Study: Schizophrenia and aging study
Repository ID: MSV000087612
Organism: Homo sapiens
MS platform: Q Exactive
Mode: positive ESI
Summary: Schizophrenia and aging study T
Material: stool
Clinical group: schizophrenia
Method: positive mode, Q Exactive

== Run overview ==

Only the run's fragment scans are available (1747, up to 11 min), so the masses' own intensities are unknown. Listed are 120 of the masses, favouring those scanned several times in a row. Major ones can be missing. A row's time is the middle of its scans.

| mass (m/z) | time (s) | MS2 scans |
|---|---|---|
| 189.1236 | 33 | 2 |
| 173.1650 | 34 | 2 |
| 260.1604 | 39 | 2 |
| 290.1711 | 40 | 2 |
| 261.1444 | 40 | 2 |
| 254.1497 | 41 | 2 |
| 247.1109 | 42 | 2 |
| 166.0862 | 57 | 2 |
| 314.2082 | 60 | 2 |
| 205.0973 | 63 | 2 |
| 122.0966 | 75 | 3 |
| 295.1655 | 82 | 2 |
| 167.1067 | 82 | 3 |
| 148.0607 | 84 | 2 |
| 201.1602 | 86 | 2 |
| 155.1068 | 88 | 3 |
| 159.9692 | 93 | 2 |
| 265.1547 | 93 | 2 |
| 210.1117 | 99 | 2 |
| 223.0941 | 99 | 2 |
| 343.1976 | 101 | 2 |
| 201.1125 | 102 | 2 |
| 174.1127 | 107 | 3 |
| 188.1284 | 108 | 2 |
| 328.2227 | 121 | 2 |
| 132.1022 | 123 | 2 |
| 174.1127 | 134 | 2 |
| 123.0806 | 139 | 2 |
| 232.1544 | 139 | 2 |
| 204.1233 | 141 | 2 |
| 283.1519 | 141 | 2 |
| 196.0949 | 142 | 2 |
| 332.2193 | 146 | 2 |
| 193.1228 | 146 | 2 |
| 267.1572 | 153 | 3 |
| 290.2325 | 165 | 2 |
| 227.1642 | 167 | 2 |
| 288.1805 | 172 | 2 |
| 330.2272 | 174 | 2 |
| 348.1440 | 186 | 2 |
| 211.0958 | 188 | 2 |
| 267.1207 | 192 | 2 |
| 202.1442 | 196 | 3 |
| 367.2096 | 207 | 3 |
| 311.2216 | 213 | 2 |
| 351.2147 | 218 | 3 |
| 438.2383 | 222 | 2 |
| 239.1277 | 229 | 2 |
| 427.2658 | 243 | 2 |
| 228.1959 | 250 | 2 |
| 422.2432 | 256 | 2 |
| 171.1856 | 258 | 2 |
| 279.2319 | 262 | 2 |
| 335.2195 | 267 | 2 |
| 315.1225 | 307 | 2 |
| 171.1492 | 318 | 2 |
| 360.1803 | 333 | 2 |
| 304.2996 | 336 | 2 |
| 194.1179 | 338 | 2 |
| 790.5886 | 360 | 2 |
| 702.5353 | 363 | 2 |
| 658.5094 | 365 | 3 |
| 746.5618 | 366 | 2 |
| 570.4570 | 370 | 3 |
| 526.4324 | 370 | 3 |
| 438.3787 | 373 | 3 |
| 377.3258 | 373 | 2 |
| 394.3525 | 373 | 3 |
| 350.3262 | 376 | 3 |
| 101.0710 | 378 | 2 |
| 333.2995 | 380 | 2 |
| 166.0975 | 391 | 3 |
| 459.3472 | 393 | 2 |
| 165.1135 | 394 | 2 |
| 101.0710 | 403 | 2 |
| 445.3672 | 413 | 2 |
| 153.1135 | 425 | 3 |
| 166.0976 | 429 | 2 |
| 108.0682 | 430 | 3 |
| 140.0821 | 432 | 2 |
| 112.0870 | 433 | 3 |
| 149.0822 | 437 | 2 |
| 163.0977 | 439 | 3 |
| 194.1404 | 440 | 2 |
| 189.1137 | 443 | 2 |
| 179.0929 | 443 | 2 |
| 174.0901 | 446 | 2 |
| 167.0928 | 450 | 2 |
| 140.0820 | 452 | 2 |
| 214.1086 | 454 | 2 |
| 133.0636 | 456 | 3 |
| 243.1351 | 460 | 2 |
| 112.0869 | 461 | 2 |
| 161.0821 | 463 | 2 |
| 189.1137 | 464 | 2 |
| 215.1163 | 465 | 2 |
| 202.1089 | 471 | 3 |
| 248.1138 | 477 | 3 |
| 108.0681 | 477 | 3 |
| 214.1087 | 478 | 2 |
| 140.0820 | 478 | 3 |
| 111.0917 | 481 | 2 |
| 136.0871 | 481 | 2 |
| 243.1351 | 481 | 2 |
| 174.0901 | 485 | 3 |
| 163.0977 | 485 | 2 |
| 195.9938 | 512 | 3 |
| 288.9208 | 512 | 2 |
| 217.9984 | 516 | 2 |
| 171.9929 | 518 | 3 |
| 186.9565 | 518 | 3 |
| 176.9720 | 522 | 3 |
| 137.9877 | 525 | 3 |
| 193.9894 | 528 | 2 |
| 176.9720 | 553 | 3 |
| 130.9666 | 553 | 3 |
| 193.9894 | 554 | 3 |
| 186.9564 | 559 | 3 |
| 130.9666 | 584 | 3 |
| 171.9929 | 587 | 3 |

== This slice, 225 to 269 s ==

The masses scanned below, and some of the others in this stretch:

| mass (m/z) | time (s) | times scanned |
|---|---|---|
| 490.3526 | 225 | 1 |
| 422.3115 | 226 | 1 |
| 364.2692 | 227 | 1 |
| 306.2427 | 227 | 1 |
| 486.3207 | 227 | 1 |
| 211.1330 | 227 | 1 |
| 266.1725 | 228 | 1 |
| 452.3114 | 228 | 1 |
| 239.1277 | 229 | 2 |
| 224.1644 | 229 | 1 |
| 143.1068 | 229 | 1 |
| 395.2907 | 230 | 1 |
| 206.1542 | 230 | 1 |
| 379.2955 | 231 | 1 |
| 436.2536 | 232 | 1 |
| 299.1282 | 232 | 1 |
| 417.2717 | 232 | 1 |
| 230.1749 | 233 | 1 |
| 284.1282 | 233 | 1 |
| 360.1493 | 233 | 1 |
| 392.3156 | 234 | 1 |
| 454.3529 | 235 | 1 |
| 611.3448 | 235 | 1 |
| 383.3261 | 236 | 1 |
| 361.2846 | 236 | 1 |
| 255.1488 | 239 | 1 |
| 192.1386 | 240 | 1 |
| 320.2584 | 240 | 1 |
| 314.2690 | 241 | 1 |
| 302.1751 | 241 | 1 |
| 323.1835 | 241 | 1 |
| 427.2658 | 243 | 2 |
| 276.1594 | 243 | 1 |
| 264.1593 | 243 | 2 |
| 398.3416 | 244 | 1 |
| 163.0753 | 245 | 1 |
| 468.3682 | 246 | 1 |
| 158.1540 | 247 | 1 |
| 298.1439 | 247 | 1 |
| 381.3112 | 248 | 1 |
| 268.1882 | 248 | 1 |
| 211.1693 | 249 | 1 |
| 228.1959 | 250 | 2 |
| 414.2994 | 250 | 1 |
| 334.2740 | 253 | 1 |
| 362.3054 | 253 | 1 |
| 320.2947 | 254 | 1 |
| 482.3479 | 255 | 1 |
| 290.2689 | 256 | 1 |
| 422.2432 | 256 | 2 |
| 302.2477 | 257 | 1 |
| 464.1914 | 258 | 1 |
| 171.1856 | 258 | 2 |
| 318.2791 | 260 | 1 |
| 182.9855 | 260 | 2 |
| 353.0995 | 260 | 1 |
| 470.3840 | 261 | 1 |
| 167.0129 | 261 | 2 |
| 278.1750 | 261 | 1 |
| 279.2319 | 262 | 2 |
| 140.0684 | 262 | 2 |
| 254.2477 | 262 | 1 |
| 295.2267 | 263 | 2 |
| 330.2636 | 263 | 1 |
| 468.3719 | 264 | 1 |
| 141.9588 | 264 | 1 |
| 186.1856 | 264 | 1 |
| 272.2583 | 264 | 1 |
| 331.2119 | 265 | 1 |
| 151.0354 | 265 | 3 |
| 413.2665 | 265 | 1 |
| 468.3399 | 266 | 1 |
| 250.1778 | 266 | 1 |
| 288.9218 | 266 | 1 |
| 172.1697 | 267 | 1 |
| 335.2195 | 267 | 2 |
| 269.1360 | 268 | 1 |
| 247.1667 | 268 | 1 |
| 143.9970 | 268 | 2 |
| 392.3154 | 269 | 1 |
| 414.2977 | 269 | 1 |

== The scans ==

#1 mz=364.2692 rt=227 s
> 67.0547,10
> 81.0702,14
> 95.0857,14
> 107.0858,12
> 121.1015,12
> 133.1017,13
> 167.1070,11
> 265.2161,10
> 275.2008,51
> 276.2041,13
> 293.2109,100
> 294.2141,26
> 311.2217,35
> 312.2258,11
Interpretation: Likely formula C18H34O6 ([M+NH4]+, ion C18H38NO6+). Estimated probability 0.96. Likely class: Fatty Acyls.
Assigned peaks:
  67.0547: C5H7+
  81.0702: C6H9+
  95.0857: C7H11+
  107.0858: C8H11+
  121.1015: C9H13+
  133.1017: C10H13+
  167.1070: C10H15O2+
  265.2161: C17H29O2+
  275.2008: C18H27O2+
  293.2109: C18H29O3+
  311.2217: C18H31O4+ loss of 2 H2O + NH3

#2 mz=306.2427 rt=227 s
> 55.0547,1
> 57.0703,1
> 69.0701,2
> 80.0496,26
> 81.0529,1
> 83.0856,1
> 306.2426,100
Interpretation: The ion is C19H32NO2+. Estimated probability 1.00.
Assigned peaks:
  69.0701: C5H9+
  80.0496: C5H6N+
  83.0856: C6H11+
  306.2426: C19H32NO2+ precursor

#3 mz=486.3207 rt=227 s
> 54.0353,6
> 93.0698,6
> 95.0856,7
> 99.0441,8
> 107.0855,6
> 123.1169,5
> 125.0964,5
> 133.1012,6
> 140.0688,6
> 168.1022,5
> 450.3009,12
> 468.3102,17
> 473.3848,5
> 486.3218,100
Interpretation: Precursor ion composition C29H44NO5+; no structure assigned.
Assigned peaks:
  93.0698: C7H9+
  95.0856: C7H11+
  99.0441: C5H7O2+
  107.0855: C8H11+
  123.1169: C9H15+
  125.0964: C8H13O+
  133.1012: C10H13+
  168.1022: C9H14NO2+
  450.3009: C29H40NO3+ loss of 2 H2O
  468.3102: C29H42NO4+ loss of H2O
  486.3218: C29H44NO5+ precursor

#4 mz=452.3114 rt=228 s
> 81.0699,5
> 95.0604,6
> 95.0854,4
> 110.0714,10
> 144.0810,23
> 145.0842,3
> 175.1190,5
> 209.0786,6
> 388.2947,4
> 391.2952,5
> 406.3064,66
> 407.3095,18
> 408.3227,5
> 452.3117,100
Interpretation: Likely formula C24H41N3O5 ([M+H]+, ion C24H42N3O5+). Estimated probability 0.72.
Candidates for C24H41N3O5 [M+H]+, with the chance of each:
  O=C(O)CCCCCCCCCCCCCCCCC(=O)NC(Cc1cnc[nH]1)C(=O)O (in silico) 17%
  other 83%
Assigned peaks:
  81.0699: C6H9+
  95.0604: C5H7N2+
  95.0854: C7H11+
  110.0714: C5H8N3+
  144.0810: C10H10N+
  388.2947: C23H38N3O2+ loss of CH2O2 + H2O
  391.2952: C23H39N2O3+ loss of CH3NO2
  406.3064: C23H40N3O3+ loss of CH2O2
  408.3227: C23H42N3O3+ loss of CO2
  452.3117: C24H42N3O5+ precursor

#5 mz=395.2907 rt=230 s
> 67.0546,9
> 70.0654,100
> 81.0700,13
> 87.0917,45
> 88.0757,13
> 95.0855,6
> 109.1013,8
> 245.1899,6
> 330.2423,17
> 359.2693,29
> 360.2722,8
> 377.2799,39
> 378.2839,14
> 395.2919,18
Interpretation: Likely formula C22H38N2O4 ([M+H]+, ion C22H39N2O4+). Estimated probability 0.83.
Assigned peaks:
  67.0546: C5H7+
  70.0654: C4H8N+
  81.0700: C6H9+
  87.0917: C4H11N2+
  88.0757: C4H10NO+
  95.0855: C7H11+
  109.1013: C8H13+
  245.1899: C17H25O+
  330.2423: C21H32NO2+
  359.2693: C22H35N2O2+ loss of 2 H2O
  377.2799: C22H37N2O3+ loss of H2O
  395.2919: C22H39N2O4+ precursor

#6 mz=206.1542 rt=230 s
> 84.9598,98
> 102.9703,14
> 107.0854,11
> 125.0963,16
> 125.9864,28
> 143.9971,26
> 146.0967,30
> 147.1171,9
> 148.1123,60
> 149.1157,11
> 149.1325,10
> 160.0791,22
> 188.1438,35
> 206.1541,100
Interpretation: The ion is C13H20NO+. This ion alone may not settle the call.

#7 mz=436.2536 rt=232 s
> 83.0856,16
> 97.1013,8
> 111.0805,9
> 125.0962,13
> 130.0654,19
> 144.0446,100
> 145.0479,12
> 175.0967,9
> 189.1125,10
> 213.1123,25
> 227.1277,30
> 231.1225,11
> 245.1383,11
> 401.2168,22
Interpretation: The ion is C20H38NO9+. Estimated probability 0.98. Likely class: Glycerolipids.
Assigned peaks:
  83.0856: C6H11+
  97.1013: C7H13+
  111.0805: C7H11O+
  125.0962: C8H13O+
  175.0967: C8H15O4+
  189.1125: C9H17O4+
  213.1123: C11H17O4+
  227.1277: C12H19O4+
  231.1225: C11H19O5+
  245.1383: C12H21O5+
  401.2168: C20H33O8+ loss of H2O + NH3

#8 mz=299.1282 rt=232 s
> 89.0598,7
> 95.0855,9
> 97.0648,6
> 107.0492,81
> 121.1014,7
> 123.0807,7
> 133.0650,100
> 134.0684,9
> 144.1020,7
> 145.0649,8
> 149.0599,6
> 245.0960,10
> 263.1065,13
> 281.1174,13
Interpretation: Formula C18H18O4, ion [M+H]+. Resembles Enterolactone (c1ccc(O)cc1CC1COC(=O)C1Cc1cccc(O)c1) but not peak for peak; possibly an isomer.
Assigned peaks:
  107.0492: C7H7O+
  133.0650: C9H9O+
  145.0649: C10H9O+
  149.0599: C9H9O2+
  245.0960: C18H13O+ loss of 3 H2O
  263.1065: C18H15O2+ loss of 2 H2O
  281.1174: C18H17O3+ loss of H2O

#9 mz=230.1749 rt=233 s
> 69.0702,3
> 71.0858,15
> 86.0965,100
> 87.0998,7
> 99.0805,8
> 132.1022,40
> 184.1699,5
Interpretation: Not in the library, but it fragments like Leu-C7:0 (CCCCCCC(=O)NC(CC(C)C)C(=O)O) offset by -14.0157 = -CH2. That gives C12H23NO3 ([M+H]+). Likely change: one CH2 fewer (demethylated form or lower homolog).
Assigned peaks:
  69.0702: C5H9+
  71.0858: C5H11+
  86.0965: C5H12N+
  99.0805: C6H11O+
  132.1022: C6H14NO2+ loss of C6H10O
  184.1699: C11H22NO+ loss of CH2O2

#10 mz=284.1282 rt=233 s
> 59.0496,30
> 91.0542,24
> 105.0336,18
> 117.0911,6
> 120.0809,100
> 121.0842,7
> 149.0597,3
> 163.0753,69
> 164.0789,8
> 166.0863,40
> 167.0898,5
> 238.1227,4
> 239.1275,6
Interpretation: Likely O=C(Cc1ccccc1)NC(Cc1ccccc1)C(=O)O (C17H17NO3, [M+H]+). Estimated probability 0.77.
Candidates for C17H17NO3 [M+H]+, with the chance of each:
  O=C(Cc1ccccc1)NC(Cc1ccccc1)C(=O)O 77%
  CC=CC=CC=CC(=O)NC(=Cc1ccccc1)C(=O)O (in silico) 5%
  other 18%
Assigned peaks:
  59.0496: C3H7O+
  91.0542: C7H7+ benzyl/tropylium
  105.0336: C7H5O+
  120.0809: C8H10N+ phenylalanine immonium
  163.0753: C10H11O2+
  166.0863: C9H12NO2+ (*NC(Cc1ccccc1)C(=O)O)

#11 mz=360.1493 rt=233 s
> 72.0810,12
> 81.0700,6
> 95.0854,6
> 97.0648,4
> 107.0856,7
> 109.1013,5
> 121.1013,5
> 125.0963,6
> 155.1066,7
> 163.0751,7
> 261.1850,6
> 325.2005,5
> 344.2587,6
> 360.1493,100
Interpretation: Fragments with one fitting formula: 155.1066 C9H15O2+, 125.0963 C8H13O+, 121.1013 C9H13+, 109.1013 C8H13+, 107.0856 C8H11+, 97.0648 C6H9O+, 95.0854 C7H11+, 81.0700 C6H9+, 72.0810 C4H10N+. Formula candidates: C18H28Cl2NO2+ 0.09. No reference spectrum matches.

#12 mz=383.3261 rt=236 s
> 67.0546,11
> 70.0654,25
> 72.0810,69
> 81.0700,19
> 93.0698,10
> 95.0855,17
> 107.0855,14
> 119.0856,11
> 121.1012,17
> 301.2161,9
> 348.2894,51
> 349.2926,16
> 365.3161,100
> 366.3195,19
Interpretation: Likely formula C22H42N2O3 ([M+H]+, ion C22H43N2O3+). Estimated probability 0.95.
Assigned peaks:
  67.0546: C5H7+
  70.0654: C4H8N+
  72.0810: C4H10N+
  81.0700: C6H9+
  93.0698: C7H9+
  95.0855: C7H11+
  107.0855: C8H11+
  119.0856: C9H11+
  121.1012: C9H13+
  348.2894: C22H38NO2+ loss of H2O + NH3
  365.3161: C22H41N2O2+ loss of H2O

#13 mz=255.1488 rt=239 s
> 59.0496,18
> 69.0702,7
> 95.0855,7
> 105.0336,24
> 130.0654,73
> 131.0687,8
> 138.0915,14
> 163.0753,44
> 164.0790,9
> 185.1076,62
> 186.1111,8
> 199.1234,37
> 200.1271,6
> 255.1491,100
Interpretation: Fragments with one fitting formula: 138.0915 C8H12NO+, 130.0654 C9H8N+, 95.0855 C7H11+, 69.0702 C5H9+, 59.0496 C3H7O+. Often a marker: 130.0654 (indole methylene); isomers are possible. No confident formula. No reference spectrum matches.

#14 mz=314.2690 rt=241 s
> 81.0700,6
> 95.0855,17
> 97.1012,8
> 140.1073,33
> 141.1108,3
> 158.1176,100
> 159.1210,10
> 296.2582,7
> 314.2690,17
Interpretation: Likely formula C18H35NO3 ([M+H]+, ion C18H36NO3+). Estimated probability 0.80.
Assigned peaks:
  81.0700: C6H9+
  95.0855: C7H11+
  97.1012: C7H13+
  140.1073: C8H14NO+
  158.1176: C8H16NO2+
  296.2582: C18H34NO2+ loss of H2O
  314.2690: C18H36NO3+ precursor

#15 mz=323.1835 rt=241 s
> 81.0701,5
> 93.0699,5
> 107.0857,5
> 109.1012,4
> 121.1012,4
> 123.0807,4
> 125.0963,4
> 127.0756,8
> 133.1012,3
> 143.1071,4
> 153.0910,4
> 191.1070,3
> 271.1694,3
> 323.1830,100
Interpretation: Likely formula C16H28O5 ([M+Na]+, ion C16H28NaO5+). This ion alone may not settle the call. Estimated probability 0.91.
Assigned peaks:
  81.0701: C6H9+
  93.0699: C7H9+
  107.0857: C8H11+
  109.1012: C8H13+
  121.1012: C9H13+
  123.0807: C8H11O+
  125.0963: C8H13O+
  127.0756: C7H11O2+
  133.1012: C10H13+
  143.1071: C8H15O2+
  153.0910: C9H13O2+
  323.1830: C16H28NaO5+ precursor

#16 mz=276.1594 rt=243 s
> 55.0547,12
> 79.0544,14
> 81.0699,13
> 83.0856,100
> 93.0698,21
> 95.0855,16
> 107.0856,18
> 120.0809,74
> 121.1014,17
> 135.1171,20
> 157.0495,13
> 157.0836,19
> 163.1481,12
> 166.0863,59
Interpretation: [M+H]+ of C16H21NO3; best candidate, uncertain: N-(cyclohexylcarbonyl)phenylalanine, O=C(NC(Cc1ccccc1)C(=O)O)C1CCCCC1. Estimated probability 0.68. Likely class: Carboxylic acids and derivatives.
Candidates for C16H21NO3 [M+H]+, with the chance of each:
  N-(cyclohexylcarbonyl)phenylalanine, O=C(NC(Cc1ccccc1)C(=O)O)C1CCCCC1 68%
  other 32%
Assigned peaks:
  55.0547: C4H7+
  79.0544: C6H7+
  81.0699: C6H9+
  83.0856: C6H11+
  93.0698: C7H9+
  95.0855: C7H11+
  107.0856: C8H11+
  120.0809: C8H10N+
  121.1014: C9H13+
  135.1171: C10H15+
  163.1481: C12H19+
  166.0863: C9H12NO2+

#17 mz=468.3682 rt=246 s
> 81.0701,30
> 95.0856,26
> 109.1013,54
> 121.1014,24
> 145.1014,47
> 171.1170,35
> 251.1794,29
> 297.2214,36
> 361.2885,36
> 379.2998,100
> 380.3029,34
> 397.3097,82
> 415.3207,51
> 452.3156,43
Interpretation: Likely formula C27H46O5 ([M+NH4]+, ion C27H50NO5+). Estimated probability 0.94. Likely class: Steroids and steroid derivatives.
Assigned peaks:
  81.0701: C6H9+
  95.0856: C7H11+
  109.1013: C8H13+
  121.1014: C9H13+
  145.1014: C11H13+
  171.1170: C13H15+
  251.1794: C19H23+
  379.2998: C27H39O+
  397.3097: C27H41O2+
  415.3207: C27H43O3+ loss of 2 H2O + NH3

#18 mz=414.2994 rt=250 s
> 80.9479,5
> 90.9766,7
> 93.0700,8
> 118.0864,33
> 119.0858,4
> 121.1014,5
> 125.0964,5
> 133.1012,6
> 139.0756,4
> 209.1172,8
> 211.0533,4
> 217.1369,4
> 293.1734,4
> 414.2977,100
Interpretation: Fragments with one fitting formula: 139.0756 C8H11O2+, 133.1012 C10H13+, 125.0964 C8H13O+, 121.1014 C9H13+, 119.0858 C9H11+, 118.0864 C5H12NO2+, 93.0700 C7H9+. Formula candidates: C26H40NO3+ 0.26. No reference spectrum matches.

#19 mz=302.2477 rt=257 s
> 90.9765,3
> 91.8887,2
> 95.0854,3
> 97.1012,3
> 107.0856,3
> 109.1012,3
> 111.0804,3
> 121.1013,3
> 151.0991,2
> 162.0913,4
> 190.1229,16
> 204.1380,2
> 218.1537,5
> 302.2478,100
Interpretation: Likely formula C20H31NO ([M+H]+, ion C20H32NO+). Estimated probability 0.82.
Candidates for C20H31NO [M+H]+, with the chance of each:
  CC(C)=CCCC(C)C1CCC(C)c2cc(N)c(C)c(O)c21 (in silico) 14%
  other 86%
Assigned peaks:
  95.0854: C7H11+
  97.1012: C7H13+
  107.0856: C8H11+
  109.1012: C8H13+
  111.0804: C7H11O+
  121.1013: C9H13+
  151.0991: C9H13NO+•
  162.0913: C10H12NO+
  190.1229: C12H16NO+
  204.1380: C13H18NO+ loss of C7H14
  218.1537: C14H20NO+ loss of C6H12
  302.2478: C20H32NO+ precursor

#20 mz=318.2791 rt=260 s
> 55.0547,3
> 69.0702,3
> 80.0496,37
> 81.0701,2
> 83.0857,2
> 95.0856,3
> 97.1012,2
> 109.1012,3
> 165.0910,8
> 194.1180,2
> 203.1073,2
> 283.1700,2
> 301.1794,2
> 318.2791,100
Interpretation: Ion formula probably C21H36NO+. Estimated probability 0.78.
Candidates for C21H36NO [M]+, with the chance of each:
  CC(=O)CCCCCCCCCCCCCC[n+]1ccccc1 (in silico) 6%
  16-pyridin-1-ium-1-ylhexadecanal, O=CCCCCCCCCCCCCCCC[n+]1ccccc1 5%
  other 89%
Assigned peaks:
  55.0547: C4H7+
  69.0702: C5H9+
  80.0496: C5H6N+
  81.0701: C6H9+
  83.0857: C6H11+
  95.0856: C7H11+
  97.1012: C7H13+
  109.1012: C8H13+
  318.2791: C21H36NO+ precursor

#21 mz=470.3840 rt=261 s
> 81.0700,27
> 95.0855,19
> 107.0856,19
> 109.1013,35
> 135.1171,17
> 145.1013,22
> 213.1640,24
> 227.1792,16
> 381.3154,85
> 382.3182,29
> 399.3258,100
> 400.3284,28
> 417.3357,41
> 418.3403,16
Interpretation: [M+NH4]+ of C27H48O5; probably 5beta-Bufol, CC(CCCC(C)(O)CO)C1CCC2C3C(O)CC4CC(O)CCC4(C)C3CC(O)C12C or a near isomer. Estimated probability 0.83. Likely class: Steroids and steroid derivatives.
Candidates for C27H48O5 [M+NH4]+, with the chance of each:
  5beta-Bufol, CC(CCCC(C)(O)CO)C1CCC2C3C(O)CC4CC(O)CCC4(C)C3CC(O)C12C 18%
  5beta-cholestane-3alpha,7alpha,12alpha,24,26-pentol, CC(CO)C(O)CCC(C)C1CCC2C3C(O)CC4CC(O)CCC4(C)C3CC(O)C12C 10%
  5b-Cholestane-3a,7a,12a,24,25-pentol, CC(CCC(O)C(C)(C)O)C1CCC2C3C(O)CC4CC(O)CCC4(C)C3CC(O)C12C 5%
  Latimerol, CC(CCCC(CO)CO)C1CCC2C3C(O)CC4CC(O)CCC4(C)C3CC(O)C12C 5%
  CC(CO)CC(O)CC(C)C1CCC2C3C(O)CC4CC(O)CCC4(C)C3CC(O)C12C 3%
  other 59%
Assigned peaks:
  81.0700: C6H9+
  95.0855: C7H11+
  107.0856: C8H11+
  109.1013: C8H13+
  135.1171: C10H15+
  145.1013: C11H13+
  213.1640: C16H21+
  227.1792: C17H23+
  381.3154: C27H41O+
  399.3258: C27H43O2+
  417.3357: C27H45O3+ loss of 2 H2O + NH3

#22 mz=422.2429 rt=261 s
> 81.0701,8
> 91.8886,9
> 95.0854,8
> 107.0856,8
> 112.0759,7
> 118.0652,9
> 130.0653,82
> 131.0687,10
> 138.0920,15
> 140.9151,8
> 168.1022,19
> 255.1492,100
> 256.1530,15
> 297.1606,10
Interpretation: Ion formula probably C25H32N3O3+. This scan alone may not settle the call. Estimated probability 0.63.
Assigned peaks:
  81.0701: C6H9+
  95.0854: C7H11+
  107.0856: C8H11+
  112.0759: C6H10NO+
  118.0652: C8H8N+
  130.0653: C9H8N+
  138.0920: C8H12NO+
  168.1022: C9H14NO2+
  255.1492: C16H19N2O+
  297.1606: C18H21N2O2+

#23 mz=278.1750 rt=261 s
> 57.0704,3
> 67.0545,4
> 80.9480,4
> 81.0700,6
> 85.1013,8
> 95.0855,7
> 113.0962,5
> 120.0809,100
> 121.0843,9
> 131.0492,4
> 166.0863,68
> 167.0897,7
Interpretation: [M+H]+ of C16H23NO3. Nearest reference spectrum Phe-C7:0, C(CC)CCCC(=O)NC(Cc1ccccc1)C(=O)O; the fit is partial, so an isomer is as likely.
Assigned peaks:
  85.1013: C6H13+
  95.0855: C7H11+
  113.0962: C7H13O+
  120.0809: C8H10N+
  131.0492: C9H7O+
  166.0863: C9H12NO2+

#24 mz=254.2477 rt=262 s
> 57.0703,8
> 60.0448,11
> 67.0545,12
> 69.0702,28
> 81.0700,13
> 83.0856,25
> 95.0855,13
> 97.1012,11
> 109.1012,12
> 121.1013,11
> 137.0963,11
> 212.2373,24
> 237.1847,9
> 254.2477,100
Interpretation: The ion is C16H32NO+. Estimated probability 1.00.
Assigned peaks:
  57.0703: C4H9+
  60.0448: C2H6NO+
  67.0545: C5H7+
  69.0702: C5H9+
  81.0700: C6H9+
  83.0856: C6H11+
  95.0855: C7H11+
  97.1012: C7H13+
  109.1012: C8H13+
  121.1013: C9H13+
  137.0963: C9H13O+
  212.2373: C14H30N+ loss of C2H2O
  254.2477: C16H32NO+ precursor

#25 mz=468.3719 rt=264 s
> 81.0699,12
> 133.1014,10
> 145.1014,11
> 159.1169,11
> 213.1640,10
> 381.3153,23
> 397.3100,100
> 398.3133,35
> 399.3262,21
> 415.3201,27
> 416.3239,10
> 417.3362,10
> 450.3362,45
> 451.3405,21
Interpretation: Fragments with one fitting formula: 159.1169 C12H15+, 145.1014 C11H13+, 133.1014 C10H13+, 81.0699 C6H9+. No confident formula. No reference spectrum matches.

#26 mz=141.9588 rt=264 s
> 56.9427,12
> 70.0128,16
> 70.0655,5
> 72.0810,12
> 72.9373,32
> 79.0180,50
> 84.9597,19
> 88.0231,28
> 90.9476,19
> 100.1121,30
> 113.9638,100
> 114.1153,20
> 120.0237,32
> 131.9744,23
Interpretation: Reads as iron adduct ion (FeC3H4NO2+). Estimated probability 0.97.

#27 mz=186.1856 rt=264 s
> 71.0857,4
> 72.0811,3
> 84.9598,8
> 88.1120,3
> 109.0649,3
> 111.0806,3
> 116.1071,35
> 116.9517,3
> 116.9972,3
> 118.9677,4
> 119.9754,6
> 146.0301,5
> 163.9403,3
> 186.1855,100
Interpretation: Likely formula C11H23NO ([M+H]+, ion C11H24NO+). Estimated probability 0.91.
Assigned peaks:
  71.0857: C5H11+
  72.0811: C4H10N+
  88.1120: C5H14N+ loss of C6H10O
  116.1071: C6H14NO+ loss of C5H10
  186.1855: C11H24NO+ precursor

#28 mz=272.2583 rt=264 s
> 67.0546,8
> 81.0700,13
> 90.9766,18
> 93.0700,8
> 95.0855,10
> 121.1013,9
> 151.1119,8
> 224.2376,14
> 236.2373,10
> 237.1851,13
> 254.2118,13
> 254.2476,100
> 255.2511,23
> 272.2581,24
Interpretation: Likely formula C16H33NO2 ([M+H]+, ion C16H34NO2+). Estimated probability 0.93.
Assigned peaks:
  67.0546: C5H7+
  81.0700: C6H9+
  93.0700: C7H9+
  95.0855: C7H11+
  121.1013: C9H13+
  224.2376: C15H30N+ loss of CH4O2
  236.2373: C16H30N+ loss of 2 H2O
  254.2476: C16H32NO+ loss of H2O
  272.2581: C16H34NO2+ precursor

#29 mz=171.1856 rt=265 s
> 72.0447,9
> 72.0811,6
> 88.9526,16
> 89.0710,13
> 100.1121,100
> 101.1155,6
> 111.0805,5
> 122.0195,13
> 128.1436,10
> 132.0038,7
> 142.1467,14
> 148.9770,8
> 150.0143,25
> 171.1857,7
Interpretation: Likely formula C10H22N2 ([M+H]+, ion C10H23N2+). Estimated probability 0.85.
Assigned peaks:
  72.0811: C4H10N+ loss of C6H13N
  100.1121: C6H14N+ loss of C4H9N
  128.1436: C8H18N+ loss of C2H5N
  171.1857: C10H23N2+ precursor

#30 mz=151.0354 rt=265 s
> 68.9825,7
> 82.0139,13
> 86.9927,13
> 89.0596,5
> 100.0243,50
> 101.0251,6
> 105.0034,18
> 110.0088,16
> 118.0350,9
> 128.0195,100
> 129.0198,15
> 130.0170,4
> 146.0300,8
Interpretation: Reads as magnesium adduct ion (MgC5H7N2O2+). Estimated probability 0.79.

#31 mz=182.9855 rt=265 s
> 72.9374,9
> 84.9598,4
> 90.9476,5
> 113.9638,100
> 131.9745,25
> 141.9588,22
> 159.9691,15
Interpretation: Reads as inorganic or metal-containing ion. Estimated probability 0.80.

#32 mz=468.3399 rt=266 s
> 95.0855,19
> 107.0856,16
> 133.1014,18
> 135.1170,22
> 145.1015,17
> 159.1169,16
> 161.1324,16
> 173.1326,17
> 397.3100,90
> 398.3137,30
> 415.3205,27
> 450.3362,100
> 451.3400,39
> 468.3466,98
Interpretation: Fragments with one fitting formula: 173.1326 C13H17+, 161.1324 C12H17+, 159.1169 C12H15+, 145.1015 C11H13+, 135.1170 C10H15+, 133.1014 C10H13+, 107.0856 C8H11+, 95.0855 C7H11+. No confident formula. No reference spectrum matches.

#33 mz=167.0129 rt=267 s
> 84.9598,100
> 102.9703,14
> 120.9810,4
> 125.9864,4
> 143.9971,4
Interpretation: Reads as inorganic or metal-containing ion. Estimated probability 0.80.

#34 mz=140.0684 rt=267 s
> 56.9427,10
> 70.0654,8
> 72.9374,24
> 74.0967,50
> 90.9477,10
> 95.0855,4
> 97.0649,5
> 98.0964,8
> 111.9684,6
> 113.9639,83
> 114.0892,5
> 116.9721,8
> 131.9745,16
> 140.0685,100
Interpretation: Fragments with one fitting formula: 70.0654 C4H8N+. No confident formula. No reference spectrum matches.

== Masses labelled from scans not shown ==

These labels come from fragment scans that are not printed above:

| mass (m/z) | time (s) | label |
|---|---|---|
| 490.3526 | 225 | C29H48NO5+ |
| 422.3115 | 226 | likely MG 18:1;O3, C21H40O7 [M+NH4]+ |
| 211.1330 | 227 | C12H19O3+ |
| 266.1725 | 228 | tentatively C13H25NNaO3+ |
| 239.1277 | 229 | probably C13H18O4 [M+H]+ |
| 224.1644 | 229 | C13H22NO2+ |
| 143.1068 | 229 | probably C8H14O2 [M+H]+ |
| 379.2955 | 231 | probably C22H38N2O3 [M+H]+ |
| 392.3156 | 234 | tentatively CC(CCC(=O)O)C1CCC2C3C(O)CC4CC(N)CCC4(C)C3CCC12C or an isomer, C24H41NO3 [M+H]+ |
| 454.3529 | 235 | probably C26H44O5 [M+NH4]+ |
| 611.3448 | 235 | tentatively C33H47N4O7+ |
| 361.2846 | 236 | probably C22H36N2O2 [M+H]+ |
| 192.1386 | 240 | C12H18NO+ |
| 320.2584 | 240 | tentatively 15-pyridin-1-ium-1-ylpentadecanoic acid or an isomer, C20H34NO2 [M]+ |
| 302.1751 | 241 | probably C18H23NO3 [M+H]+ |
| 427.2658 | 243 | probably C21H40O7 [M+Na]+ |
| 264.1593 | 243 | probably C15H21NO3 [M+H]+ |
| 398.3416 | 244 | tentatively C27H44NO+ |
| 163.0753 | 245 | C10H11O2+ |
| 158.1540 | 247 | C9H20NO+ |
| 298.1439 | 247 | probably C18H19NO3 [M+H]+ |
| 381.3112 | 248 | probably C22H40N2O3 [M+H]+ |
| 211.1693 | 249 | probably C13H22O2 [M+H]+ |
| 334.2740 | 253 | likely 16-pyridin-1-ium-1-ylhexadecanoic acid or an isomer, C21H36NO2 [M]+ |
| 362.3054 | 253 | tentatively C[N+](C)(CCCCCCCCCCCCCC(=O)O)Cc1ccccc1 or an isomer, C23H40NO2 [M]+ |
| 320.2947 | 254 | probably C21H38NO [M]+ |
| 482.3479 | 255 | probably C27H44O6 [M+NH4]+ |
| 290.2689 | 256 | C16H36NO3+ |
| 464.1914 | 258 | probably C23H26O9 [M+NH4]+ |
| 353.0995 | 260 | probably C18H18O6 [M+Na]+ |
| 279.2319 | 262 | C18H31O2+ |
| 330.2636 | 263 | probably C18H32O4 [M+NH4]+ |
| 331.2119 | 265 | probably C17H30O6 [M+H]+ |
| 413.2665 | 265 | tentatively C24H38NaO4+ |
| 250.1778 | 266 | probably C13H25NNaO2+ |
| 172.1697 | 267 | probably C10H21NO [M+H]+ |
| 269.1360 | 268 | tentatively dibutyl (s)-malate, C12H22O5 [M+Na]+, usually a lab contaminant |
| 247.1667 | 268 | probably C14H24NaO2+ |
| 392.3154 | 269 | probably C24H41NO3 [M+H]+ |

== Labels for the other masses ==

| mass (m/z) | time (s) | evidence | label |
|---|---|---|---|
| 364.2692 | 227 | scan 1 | probably C18H34O6 [M+NH4]+ |
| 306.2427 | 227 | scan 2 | C19H32NO2+ |
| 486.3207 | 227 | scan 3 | C29H44NO5+ |
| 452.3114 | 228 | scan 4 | probably C24H41N3O5 [M+H]+ |
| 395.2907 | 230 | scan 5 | probably C22H38N2O4 [M+H]+ |
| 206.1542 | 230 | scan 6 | probably C13H20NO+ |
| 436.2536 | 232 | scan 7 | C20H38NO9+ |
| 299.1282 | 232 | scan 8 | tentatively Enterolactone or an isomer, C18H18O4 [M+H]+ |
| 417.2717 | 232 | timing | probably [M+Na]+ of the molecule that gives 395.2907 (C22H38N2O4) |
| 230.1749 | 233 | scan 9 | probably C12H23NO3 [M+H]+ |
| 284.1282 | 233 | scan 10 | likely O=C(Cc1ccccc1)NC(Cc1ccccc1)C(=O)O, C17H17NO3 [M+H]+ |
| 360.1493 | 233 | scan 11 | unlabelled |
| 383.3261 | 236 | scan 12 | probably C22H42N2O3 [M+H]+ |
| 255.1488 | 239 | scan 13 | unlabelled |
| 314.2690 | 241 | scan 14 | probably C18H35NO3 [M+H]+ |
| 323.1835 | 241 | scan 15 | probably C16H28O5 [M+Na]+ |
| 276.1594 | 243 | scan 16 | tentatively N-(cyclohexylcarbonyl)phenylalanine, C16H21NO3 [M+H]+ |
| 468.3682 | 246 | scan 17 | probably C27H46O5 [M+NH4]+ |
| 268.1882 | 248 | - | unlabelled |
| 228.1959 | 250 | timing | probably [M+NH4]+ of the molecule that gives 211.1693 (C13H22O2) |
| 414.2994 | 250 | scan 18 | unlabelled |
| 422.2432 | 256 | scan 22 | tentatively C25H32N3O3+ |
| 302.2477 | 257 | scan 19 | probably C20H31NO [M+H]+ |
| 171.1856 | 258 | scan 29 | probably C10H22N2 [M+H]+ |
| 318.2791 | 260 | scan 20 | tentatively C21H36NO+ |
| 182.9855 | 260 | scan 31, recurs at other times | probably an inorganic or metal-containing ion (perhaps background, or a peak's tail) |
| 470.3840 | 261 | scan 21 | likely 5beta-Bufol or an isomer, C27H48O5 [M+NH4]+ |
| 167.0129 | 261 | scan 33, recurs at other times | probably an inorganic or metal-containing ion (perhaps background, or a peak's tail) |
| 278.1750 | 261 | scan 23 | tentatively Phe-C7:0 or an isomer, C16H23NO3 [M+H]+ |
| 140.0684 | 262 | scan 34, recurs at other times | unlabelled (perhaps background, or a peak's tail) |
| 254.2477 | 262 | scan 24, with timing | probably [M+H-H2O]+ of the molecule that gives 272.2583 (C16H33NO2) |
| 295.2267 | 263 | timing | probably [M+H-H2O]+ of the molecule that gives 330.2636 (C18H32O4) |
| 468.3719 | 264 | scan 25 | unlabelled |
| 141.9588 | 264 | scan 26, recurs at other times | probably an iron adduct ion (perhaps background, or a peak's tail) |
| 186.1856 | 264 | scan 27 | probably C11H23NO [M+H]+ |
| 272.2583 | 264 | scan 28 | probably C16H33NO2 [M+H]+ |
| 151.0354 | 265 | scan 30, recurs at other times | probably a magnesium adduct ion (perhaps background, or a peak's tail) |
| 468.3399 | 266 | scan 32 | unlabelled |
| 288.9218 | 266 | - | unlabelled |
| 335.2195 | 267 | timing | probably [M+Na]+ of the molecule that gives 330.2636 (C18H32O4) |
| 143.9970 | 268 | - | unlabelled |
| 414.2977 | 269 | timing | probably [M+Na]+ of the molecule that gives 392.3154 (C24H41NO3) |

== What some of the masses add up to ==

- At 230 s, 2 masses probably come from one molecule, C22H38N2O4: 395.2907 [M+H]+ and 417.2717 [M+Na]+.
- At 249 s, 2 masses probably come from one molecule, C13H22O2: 211.1693 [M+H]+ and 228.1959 [M+NH4]+.
- At 263 s, 3 masses probably come from one molecule, C18H32O4: 330.2636 [M+NH4]+, 335.2195 [M+Na]+ and 295.2267 [M+H-H2O]+.
- At 264 s, 2 masses probably come from one molecule, C16H33NO2: 272.2583 [M+H]+ and 254.2477 [M+H-H2O]+.
- At 269 s, 2 masses probably come from one molecule, C24H41NO3: 392.3154 [M+H]+ and 414.2977 [M+Na]+.